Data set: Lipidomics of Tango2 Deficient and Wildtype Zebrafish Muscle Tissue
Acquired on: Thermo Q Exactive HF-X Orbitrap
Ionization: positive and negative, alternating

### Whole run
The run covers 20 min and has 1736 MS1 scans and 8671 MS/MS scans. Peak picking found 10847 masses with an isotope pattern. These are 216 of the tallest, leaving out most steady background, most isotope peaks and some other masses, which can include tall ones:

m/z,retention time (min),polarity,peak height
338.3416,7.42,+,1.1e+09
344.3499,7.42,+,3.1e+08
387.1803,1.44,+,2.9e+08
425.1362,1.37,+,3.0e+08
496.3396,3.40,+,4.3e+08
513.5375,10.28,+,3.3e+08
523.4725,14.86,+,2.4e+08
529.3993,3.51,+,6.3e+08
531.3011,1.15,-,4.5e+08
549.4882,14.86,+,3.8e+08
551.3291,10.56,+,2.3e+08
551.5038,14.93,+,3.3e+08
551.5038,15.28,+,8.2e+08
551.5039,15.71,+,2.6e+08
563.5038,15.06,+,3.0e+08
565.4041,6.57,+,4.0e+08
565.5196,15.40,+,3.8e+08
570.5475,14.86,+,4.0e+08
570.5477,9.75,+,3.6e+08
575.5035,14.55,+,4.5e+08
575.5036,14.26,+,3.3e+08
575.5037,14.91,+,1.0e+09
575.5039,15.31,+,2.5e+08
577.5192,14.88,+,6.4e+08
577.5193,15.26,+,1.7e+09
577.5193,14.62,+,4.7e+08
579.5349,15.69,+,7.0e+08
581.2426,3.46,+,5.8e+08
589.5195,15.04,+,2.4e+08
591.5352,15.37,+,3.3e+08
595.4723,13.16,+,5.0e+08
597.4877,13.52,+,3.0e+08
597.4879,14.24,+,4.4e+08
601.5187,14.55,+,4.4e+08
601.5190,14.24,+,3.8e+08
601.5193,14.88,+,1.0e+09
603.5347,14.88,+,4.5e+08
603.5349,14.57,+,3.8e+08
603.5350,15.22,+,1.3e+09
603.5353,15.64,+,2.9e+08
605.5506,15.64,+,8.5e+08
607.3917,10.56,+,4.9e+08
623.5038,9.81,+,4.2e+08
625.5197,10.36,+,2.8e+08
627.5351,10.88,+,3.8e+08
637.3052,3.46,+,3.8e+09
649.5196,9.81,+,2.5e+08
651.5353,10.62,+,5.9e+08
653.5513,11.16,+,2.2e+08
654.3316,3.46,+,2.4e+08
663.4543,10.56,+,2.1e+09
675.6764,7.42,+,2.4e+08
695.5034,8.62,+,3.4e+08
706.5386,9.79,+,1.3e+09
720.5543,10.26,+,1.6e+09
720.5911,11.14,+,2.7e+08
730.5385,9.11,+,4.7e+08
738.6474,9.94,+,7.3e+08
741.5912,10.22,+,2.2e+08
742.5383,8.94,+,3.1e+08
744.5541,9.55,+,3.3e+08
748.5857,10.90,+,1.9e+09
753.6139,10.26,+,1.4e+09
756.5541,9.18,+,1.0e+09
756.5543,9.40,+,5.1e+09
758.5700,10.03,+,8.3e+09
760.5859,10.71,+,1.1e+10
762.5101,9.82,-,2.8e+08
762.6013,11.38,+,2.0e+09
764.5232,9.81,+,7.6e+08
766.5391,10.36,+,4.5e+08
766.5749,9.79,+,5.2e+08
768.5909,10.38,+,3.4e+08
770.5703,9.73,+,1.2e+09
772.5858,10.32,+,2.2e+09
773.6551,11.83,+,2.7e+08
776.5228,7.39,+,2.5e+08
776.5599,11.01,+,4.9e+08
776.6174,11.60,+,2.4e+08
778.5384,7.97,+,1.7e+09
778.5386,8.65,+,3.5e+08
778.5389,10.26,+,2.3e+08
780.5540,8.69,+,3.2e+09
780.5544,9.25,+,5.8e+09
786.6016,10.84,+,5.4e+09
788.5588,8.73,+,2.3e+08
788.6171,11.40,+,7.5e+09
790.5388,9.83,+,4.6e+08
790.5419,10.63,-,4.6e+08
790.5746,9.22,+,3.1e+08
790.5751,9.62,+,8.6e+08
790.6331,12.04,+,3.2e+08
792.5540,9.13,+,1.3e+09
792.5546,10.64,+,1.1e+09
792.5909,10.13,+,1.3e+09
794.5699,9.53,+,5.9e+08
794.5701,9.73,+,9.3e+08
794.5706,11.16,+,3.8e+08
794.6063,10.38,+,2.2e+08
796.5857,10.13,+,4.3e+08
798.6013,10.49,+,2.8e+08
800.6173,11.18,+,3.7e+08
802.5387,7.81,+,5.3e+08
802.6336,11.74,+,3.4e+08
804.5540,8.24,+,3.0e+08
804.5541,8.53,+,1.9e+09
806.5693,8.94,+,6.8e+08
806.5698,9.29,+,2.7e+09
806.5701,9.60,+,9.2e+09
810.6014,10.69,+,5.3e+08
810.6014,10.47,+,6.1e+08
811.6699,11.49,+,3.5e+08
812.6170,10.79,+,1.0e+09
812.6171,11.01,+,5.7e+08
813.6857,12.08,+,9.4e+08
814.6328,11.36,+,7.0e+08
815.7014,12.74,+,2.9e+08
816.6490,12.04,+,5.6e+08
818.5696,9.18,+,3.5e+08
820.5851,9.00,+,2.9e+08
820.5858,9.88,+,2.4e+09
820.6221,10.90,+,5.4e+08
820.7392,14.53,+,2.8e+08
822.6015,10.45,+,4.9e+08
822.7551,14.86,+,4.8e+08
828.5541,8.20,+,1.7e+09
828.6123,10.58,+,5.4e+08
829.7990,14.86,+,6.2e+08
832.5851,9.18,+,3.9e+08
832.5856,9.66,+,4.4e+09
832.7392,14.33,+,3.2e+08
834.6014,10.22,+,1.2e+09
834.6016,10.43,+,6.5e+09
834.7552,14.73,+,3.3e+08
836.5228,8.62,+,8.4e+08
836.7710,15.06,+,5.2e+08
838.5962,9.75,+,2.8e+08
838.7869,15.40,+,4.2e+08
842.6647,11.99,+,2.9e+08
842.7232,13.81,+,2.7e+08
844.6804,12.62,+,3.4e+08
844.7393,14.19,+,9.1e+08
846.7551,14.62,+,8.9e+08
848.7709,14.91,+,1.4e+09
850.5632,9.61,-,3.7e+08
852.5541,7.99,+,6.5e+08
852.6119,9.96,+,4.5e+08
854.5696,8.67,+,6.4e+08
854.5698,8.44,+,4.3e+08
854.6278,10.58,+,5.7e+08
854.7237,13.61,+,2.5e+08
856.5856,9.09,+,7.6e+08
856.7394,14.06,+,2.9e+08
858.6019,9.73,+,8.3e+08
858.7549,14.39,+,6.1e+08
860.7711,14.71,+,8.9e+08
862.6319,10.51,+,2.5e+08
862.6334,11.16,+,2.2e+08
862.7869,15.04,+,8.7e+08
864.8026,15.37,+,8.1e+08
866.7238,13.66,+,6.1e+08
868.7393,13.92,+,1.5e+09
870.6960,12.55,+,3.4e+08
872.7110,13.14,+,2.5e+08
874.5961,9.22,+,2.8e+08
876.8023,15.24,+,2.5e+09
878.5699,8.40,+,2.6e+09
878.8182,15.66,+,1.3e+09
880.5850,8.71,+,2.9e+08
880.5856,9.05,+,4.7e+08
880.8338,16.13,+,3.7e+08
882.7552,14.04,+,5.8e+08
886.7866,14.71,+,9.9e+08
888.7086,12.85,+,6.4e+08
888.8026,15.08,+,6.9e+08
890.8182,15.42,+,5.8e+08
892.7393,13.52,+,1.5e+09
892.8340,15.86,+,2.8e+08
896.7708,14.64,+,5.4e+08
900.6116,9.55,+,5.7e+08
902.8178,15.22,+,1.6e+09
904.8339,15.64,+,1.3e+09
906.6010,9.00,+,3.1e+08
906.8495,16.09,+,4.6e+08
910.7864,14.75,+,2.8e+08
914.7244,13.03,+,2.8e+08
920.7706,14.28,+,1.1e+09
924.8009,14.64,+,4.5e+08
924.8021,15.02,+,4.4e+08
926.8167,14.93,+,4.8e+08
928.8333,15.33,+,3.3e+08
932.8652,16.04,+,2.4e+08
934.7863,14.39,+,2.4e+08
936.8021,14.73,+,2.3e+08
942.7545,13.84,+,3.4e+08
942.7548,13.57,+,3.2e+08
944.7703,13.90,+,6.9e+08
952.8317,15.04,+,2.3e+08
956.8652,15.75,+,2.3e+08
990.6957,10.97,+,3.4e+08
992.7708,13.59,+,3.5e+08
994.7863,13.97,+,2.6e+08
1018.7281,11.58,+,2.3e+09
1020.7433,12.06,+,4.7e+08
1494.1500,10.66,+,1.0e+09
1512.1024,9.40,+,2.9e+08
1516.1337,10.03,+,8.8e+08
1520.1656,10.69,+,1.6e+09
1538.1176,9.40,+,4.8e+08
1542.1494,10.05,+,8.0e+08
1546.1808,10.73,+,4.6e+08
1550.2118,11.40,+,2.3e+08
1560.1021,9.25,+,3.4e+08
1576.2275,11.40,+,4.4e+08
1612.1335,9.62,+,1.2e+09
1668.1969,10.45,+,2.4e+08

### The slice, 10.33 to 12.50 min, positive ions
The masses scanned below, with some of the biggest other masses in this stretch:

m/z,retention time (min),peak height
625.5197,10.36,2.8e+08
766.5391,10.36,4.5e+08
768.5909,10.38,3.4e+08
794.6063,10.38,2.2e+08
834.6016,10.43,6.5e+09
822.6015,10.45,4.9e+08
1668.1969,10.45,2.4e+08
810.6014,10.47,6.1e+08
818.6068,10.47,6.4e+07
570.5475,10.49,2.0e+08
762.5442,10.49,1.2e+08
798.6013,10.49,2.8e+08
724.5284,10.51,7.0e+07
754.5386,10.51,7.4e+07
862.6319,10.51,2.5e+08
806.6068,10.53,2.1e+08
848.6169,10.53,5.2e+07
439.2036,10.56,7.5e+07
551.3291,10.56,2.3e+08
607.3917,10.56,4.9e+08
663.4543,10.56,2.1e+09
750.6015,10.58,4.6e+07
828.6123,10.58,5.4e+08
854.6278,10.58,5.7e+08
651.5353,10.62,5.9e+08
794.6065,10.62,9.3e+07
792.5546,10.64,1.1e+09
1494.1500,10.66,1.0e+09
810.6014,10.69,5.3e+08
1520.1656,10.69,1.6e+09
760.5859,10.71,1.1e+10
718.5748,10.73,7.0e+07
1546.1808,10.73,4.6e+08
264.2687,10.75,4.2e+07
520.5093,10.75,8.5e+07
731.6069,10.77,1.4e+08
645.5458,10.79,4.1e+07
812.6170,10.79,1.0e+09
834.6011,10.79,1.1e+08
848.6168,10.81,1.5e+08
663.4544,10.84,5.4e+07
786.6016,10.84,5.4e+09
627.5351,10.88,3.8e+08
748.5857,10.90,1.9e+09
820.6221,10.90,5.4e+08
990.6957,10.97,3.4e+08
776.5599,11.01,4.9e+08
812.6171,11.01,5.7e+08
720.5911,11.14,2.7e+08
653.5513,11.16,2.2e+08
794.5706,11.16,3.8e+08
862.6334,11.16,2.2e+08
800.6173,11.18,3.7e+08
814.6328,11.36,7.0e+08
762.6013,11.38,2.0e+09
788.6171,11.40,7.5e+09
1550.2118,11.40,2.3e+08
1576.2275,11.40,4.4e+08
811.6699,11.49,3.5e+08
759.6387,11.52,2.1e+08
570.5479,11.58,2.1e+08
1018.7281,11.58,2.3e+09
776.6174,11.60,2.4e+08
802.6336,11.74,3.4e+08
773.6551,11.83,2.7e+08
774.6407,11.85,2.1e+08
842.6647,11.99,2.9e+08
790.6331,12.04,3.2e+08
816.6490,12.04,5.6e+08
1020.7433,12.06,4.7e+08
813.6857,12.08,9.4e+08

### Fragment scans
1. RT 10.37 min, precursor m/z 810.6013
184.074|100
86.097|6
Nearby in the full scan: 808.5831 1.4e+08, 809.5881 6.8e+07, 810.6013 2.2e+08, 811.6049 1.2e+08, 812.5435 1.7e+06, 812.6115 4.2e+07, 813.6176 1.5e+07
PC 38:4, C46H84NO8P, [M+H]+; phosphatidylcholine by its class-specific fragments.

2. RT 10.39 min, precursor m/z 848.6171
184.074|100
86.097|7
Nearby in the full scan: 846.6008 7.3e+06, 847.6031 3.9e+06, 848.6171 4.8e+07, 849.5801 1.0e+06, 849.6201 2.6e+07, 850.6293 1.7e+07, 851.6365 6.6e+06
Ion formula C49H87NO8P+; adduct and structure open.

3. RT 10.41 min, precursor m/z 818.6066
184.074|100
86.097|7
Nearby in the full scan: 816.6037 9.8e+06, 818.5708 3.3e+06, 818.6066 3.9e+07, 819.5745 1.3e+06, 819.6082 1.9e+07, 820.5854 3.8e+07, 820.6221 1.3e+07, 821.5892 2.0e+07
Fragment formulas: 184.074 C5H15NO4P+, 86.097 C5H12N+. [M+H]+ of PC O-40:7, C48H84NO7P (rule-based lipid annotation).

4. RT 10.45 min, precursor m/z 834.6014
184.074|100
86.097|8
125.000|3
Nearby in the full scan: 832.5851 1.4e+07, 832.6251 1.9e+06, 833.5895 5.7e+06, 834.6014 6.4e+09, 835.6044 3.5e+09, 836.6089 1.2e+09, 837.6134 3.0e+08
Lipid PC 40:6 (C48H84NO8P, [M+H]+); chains and positions are not fixed.

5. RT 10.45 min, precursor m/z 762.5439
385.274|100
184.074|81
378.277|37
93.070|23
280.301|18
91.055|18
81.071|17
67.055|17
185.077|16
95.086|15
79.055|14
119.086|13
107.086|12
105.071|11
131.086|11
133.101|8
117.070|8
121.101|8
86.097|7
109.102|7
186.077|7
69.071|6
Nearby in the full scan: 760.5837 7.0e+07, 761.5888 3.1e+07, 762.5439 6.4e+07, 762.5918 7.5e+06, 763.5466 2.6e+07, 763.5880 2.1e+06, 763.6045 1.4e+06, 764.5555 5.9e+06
ether phosphatidylcholine; PC O-36:7; C44H76NO7P; [M+H]+.

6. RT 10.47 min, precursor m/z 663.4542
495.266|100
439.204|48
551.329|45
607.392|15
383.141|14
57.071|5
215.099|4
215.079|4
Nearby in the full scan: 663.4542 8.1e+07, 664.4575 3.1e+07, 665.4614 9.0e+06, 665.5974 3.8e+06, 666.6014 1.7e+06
Tris(2,4-di-tert-butylphenyl)phosphate, C42H63O4P, [M+H]+, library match (level 2). SMILES CC(C)(C)c1ccc(OP(=O)(Oc2ccc(C(C)(C)C)cc2C(C)(C)C)Oc2ccc(C(C)(C)C)cc2C(C)(C)C)c(C(C)(C)C)c1 A positional isomer or stereoisomer could give the same spectrum.

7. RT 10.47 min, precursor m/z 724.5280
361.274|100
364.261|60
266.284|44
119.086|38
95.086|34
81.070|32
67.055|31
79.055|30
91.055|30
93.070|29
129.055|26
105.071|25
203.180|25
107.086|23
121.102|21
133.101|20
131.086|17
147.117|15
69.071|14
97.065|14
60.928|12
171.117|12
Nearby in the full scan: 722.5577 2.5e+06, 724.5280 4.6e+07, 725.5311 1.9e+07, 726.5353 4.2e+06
Fragments: 364.261 C18H39NO4P+, 361.274 C23H37O3+, 266.284 C18H36N+. Ion formula C41H75NO7P+; adduct and structure open.

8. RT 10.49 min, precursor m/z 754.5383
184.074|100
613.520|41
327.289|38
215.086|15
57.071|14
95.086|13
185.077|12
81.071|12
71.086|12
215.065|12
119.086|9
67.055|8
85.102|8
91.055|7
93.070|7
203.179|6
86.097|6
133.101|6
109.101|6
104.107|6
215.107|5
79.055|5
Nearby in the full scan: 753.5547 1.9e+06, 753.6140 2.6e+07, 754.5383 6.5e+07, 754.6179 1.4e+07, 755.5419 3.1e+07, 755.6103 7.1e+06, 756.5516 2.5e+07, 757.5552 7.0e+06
Ion formula C42H77NO8P+; adduct and structure open.

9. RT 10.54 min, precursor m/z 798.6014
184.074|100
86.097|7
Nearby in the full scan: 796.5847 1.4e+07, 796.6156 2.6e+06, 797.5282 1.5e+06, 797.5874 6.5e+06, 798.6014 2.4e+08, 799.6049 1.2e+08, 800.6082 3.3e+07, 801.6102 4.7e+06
Best ion formula, uncertain: C45H85NO8P+.

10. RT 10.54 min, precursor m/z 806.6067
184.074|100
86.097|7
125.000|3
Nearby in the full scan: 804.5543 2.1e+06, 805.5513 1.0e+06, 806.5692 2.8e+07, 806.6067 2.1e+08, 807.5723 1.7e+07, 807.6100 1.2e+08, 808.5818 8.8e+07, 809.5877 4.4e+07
Ion formula C47H85NO7P+; adduct and structure open. Likely class: Glycerophospholipids.

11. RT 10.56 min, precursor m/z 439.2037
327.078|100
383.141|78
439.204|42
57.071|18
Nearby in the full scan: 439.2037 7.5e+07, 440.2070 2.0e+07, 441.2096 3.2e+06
Appears at about the same time as scan 6, which has this ion among its fragments, so it may be a piece broken off in the ion source. From this scan alone: Fragment formulas: 383.141 C22H24O4P+, 327.078 C18H16O4P+. Likely formula C26H31O4P ([M+H]+, ion C26H32O4P+).
Structure candidates for C26H31O4P [M+H]+, most likely first:
- 0.16 bis(4-tert-butylphenyl) phenyl phosphate, CC(C)(C)c1ccc(OP(=O)(Oc2ccccc2)Oc2ccc(C(C)(C)C)cc2)cc1
- 0.15 bis(2-tert-butylphenyl) phenyl phosphate, CC(C)(C)c1ccccc1OP(=O)(Oc1ccccc1)Oc1ccccc1C(C)(C)C
- 0.05 (2,4-ditert-butylphenyl) diphenyl phosphate, CC(C)(C)c1ccc(OP(=O)(Oc2ccccc2)Oc2ccccc2)c(C(C)(C)C)c1
- 0.03 bis(3-tert-butylphenyl) phenyl phosphate, CC(C)(C)c1cccc(OP(=O)(Oc2ccccc2)Oc2cccc(C(C)(C)C)c2)c1
- 0.61 other

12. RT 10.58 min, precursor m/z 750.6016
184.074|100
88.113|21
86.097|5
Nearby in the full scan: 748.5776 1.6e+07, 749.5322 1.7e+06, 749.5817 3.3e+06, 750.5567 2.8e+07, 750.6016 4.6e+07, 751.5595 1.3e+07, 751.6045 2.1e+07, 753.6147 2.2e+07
Formula only (level 4): C41H84NO8P, [M+H]+.

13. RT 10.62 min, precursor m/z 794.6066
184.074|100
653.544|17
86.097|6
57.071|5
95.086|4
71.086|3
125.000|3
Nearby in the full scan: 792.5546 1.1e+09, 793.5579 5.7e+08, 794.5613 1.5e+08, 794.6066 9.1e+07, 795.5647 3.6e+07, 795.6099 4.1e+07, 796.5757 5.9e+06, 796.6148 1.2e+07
Peaks explained: 184.074 C5H15NO4P+, 95.086 C7H11+, 86.097 C5H12N+, 57.071 C4H9+. Lipid PC O-38:5 (C46H84NO7P, [M+H]+); chains and positions are not fixed.

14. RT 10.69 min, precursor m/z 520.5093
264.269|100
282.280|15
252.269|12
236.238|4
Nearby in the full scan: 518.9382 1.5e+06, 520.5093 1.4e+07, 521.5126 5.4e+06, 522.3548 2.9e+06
Cer 18:1;O2/16:0, C34H67NO3, [M+H-H2O]+; ceramide by its class-specific fragments. Double-bond positions are not determined.

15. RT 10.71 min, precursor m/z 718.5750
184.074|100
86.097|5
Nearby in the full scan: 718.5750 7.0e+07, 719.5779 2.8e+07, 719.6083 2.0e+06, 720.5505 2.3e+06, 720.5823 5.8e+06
Fragments: 184.074 C5H15NO4P+, 86.097 C5H12N+. Level 3: PC O-32:1 | C40H80NO7P | [M+H]+. Only the total of carbons and double bonds is known.

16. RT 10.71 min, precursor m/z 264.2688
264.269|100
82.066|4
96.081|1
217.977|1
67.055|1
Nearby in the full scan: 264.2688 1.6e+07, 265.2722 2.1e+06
Peaks explained: 96.081 C6H10N+, 82.066 C5H8N+, 67.055 C5H7+. Ion formula C18H34N+; adduct and structure open.

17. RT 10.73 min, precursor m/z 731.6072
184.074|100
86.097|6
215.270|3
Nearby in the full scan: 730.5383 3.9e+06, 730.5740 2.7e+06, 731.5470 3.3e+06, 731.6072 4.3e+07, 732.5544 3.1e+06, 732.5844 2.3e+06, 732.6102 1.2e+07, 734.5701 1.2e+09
Fragments are those of a sphingomyelin. Mass fits SM 36:1;O2, C41H83N2O6P, as [M+H]+. Only the total of carbons and double bonds is known.

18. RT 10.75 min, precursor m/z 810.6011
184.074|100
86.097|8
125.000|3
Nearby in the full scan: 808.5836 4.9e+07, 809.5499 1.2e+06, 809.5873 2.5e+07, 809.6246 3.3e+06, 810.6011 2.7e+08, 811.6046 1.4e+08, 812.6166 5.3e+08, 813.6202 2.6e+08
Peaks explained: 184.074 C5H15NO4P+, 86.097 C5H12N+. phosphatidylcholine; PC 38:4; C46H84NO8P; [M+H]+. Sum composition; the individual chains are not resolved.

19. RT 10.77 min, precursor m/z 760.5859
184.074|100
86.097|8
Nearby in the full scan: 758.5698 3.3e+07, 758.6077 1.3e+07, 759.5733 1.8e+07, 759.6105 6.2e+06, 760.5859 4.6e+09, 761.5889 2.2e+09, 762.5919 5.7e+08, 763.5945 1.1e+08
Fragment formulas: 184.074 C5H15NO4P+, 86.097 C5H12N+. Lipid: PC 34:1 (C42H82NO8P, [M+H]+).

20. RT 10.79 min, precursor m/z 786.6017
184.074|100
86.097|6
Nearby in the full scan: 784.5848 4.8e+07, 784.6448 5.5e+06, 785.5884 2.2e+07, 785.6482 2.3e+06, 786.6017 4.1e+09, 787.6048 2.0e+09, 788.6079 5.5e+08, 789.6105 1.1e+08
Ion formula C44H85NO8P+; adduct and structure open.

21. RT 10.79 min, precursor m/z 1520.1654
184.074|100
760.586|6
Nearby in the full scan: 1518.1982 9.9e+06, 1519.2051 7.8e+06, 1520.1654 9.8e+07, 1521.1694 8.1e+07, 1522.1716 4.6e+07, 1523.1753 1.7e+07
Appears at about the same time as scan 19, and the two masses fit one molecule, C42H82NO8P, as [M+H]+ there and [2M+H]+ here. Likely the lipid PC 34:1 (C42H82NO8P, [2M+H]+). Another ion of the same compound would help confirm this.

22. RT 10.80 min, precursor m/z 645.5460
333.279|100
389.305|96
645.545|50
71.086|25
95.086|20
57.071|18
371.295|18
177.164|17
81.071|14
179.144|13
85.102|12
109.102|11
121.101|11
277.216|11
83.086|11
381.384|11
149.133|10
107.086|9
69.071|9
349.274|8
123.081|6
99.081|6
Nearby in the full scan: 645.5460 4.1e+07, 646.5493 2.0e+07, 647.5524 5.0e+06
Best ion formula, uncertain: C41H73O5+. Another ion of the same compound would help confirm this.

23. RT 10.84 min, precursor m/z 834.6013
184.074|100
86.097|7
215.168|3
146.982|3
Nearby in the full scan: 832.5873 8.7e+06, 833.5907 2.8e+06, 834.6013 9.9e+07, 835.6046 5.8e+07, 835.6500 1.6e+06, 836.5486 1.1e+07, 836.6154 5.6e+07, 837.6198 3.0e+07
Lipid PC 40:6 (C48H84NO8P, [M+H]+); chains and positions are not fixed.

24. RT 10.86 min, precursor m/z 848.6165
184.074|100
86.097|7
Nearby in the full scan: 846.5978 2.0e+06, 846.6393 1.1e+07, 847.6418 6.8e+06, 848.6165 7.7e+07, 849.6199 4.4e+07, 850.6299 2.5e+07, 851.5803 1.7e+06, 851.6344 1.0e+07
Ion formula C49H87NO8P+; adduct and structure open.

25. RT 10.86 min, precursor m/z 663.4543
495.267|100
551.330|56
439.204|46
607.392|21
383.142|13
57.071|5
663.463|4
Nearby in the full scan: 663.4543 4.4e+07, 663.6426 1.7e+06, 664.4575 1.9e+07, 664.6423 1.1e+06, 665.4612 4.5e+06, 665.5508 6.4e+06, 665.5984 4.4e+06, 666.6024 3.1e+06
Fragment formulas: 551.330 C34H48O4P+, 495.267 C30H40O4P+. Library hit: Tris(2,4-di-tert-butylphenyl)phosphate; C42H63O4P; [M+H]+; CC(C)(C)c1ccc(OP(=O)(Oc2ccc(C(C)(C)C)cc2C(C)(C)C)Oc2ccc(C(C)(C)C)cc2C(C)(C)C)c(C(C)(C)C)c1.

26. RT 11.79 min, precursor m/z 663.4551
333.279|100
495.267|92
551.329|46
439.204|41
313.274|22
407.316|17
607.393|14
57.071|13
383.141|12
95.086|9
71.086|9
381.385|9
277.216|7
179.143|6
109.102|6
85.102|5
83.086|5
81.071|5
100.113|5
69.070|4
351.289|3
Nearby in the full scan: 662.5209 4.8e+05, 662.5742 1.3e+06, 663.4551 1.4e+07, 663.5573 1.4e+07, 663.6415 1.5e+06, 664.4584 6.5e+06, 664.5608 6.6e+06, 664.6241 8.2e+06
Fragments: 551.329 C34H48O4P+, 495.267 C30H40O4P+, 439.204 C26H32O4P+. Likely formula C42H63O4P ([M+H]+, ion C42H64O4P+). The spectrum may be mixed.

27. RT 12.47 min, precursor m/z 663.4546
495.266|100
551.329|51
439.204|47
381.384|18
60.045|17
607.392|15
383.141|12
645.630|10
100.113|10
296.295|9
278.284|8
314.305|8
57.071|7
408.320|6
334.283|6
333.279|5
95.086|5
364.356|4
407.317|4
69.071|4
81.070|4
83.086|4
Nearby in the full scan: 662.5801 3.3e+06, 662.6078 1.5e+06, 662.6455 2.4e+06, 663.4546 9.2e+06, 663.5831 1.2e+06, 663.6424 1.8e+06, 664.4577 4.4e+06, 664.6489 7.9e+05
[M+H]+ of C42H63O4P; best candidate, uncertain: Tris(2,4-di-tert-butylphenyl)phosphate, CC(C)(C)c1ccc(OP(=O)(Oc2ccc(C(C)(C)C)cc2C(C)(C)C)Oc2ccc(C(C)(C)C)cc2C(C)(C)C)c(C(C)(C)C)c1.
Structure candidates for C42H63O4P [M+H]+, most likely first:
- 0.61 Tris(2,4-di-tert-butylphenyl)phosphate, CC(C)(C)c1ccc(OP(=O)(Oc2ccc(C(C)(C)C)cc2C(C)(C)C)Oc2ccc(C(C)(C)C)cc2C(C)(C)C)c(C(C)(C)C)c1
- 0.39 other

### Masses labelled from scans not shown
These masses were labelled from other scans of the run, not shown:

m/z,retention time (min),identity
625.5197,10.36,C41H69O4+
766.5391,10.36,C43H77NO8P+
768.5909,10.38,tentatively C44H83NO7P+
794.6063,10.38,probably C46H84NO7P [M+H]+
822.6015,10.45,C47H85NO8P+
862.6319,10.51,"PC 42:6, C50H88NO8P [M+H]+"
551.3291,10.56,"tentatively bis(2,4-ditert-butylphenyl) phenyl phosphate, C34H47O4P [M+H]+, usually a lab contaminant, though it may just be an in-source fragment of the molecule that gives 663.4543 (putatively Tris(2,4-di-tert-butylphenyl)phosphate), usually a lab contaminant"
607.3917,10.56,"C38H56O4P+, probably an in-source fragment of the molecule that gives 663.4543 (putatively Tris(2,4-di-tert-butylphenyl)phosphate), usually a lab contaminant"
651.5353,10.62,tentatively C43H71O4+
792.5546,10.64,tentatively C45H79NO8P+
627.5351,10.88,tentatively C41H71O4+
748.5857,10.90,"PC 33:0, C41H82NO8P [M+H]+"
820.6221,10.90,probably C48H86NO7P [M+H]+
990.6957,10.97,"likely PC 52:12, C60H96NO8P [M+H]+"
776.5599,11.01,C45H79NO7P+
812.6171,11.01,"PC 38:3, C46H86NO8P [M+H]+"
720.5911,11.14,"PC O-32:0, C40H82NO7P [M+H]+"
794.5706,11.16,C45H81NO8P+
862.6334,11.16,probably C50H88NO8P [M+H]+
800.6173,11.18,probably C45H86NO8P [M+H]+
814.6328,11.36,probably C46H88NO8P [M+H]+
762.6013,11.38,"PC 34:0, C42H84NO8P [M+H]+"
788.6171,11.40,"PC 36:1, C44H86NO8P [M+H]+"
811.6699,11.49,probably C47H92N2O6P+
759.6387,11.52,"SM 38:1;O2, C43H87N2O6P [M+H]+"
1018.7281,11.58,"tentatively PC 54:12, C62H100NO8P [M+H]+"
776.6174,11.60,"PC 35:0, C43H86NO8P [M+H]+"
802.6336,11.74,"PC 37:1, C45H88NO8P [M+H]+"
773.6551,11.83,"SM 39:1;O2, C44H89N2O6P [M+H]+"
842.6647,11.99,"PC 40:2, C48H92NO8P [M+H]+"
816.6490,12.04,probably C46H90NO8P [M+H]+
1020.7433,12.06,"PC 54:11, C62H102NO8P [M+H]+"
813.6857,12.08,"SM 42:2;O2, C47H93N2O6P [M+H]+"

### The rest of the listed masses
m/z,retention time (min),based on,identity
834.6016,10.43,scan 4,"PC 40:6, C48H84NO8P [M+H]+"
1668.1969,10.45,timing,probably [2M+H]+ of the molecule that gives 834.6016 (PC 40:6)
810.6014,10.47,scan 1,"PC 38:4, C46H84NO8P [M+H]+"
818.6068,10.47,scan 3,"PC O-40:7, C48H84NO7P [M+H]+"
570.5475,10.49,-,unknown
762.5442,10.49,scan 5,"PC O-36:7, C44H76NO7P [M+H]+"
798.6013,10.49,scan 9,tentatively C45H85NO8P+
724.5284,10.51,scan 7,C41H75NO7P+
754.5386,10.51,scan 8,C42H77NO8P+
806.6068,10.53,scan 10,C47H85NO7P+
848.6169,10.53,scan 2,C49H87NO8P+
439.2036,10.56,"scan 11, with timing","C26H32O4P+, probably an in-source fragment of the molecule that gives 663.4543 (putatively Tris(2,4-di-tert-butylphenyl)phosphate), usually a lab contaminant"
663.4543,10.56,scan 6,"putatively Tris(2,4-di-tert-butylphenyl)phosphate, C42H63O4P [M+H]+, usually a lab contaminant"
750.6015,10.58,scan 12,probably C41H84NO8P [M+H]+
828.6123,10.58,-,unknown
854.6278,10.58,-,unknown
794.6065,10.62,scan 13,"PC O-38:5, C46H84NO7P [M+H]+"
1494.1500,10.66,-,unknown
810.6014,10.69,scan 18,"PC 38:4, C46H84NO8P [M+H]+"
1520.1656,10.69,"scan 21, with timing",probably [2M+H]+ of the molecule that gives 760.5859 (PC 34:1)
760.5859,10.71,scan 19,"PC 34:1, C42H82NO8P [M+H]+"
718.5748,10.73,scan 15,"PC O-32:1, C40H80NO7P [M+H]+"
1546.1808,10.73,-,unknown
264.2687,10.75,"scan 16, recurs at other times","C18H34N+ (perhaps background, or a peak's tail)"
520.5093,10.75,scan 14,"Cer 18:1;O2/16:0, C34H67NO3 [M+H-H2O]+"
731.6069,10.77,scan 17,"SM 36:1;O2, C41H83N2O6P [M+H]+"
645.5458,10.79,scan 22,tentatively C41H73O5+
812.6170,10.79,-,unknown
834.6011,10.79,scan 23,"PC 40:6, C48H84NO8P [M+H]+"
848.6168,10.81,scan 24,C49H87NO8P+
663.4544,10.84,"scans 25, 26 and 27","putatively Tris(2,4-di-tert-butylphenyl)phosphate, C42H63O4P [M+H]+, usually a lab contaminant"
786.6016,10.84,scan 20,C44H85NO8P+
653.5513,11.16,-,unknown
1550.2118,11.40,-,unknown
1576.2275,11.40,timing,probably [2M+H]+ of the molecule that gives 788.6171 (PC 36:1)
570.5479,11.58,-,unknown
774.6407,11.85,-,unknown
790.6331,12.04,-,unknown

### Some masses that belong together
- At 10.43 min, 2 masses probably come from one molecule, PC 40:6 (C48H84NO8P): 834.6016 [M+H]+ and 1668.1969 [2M+H]+.
- At 10.56 min, 3 masses probably come from one molecule, putatively Tris(2,4-di-tert-butylphenyl)phosphate (C42H63O4P), usually a lab contaminant: 663.4543 [M+H]+, 439.2036 fragment and 607.3917 fragment.
- At 10.71 min, 2 masses probably come from one molecule, PC 34:1 (C42H82NO8P): 760.5859 [M+H]+ and 1520.1656 [2M+H]+.
- At 11.40 min, 2 masses probably come from one molecule, PC 36:1 (C44H86NO8P): 788.6171 [M+H]+ and 1576.2275 [2M+H]+.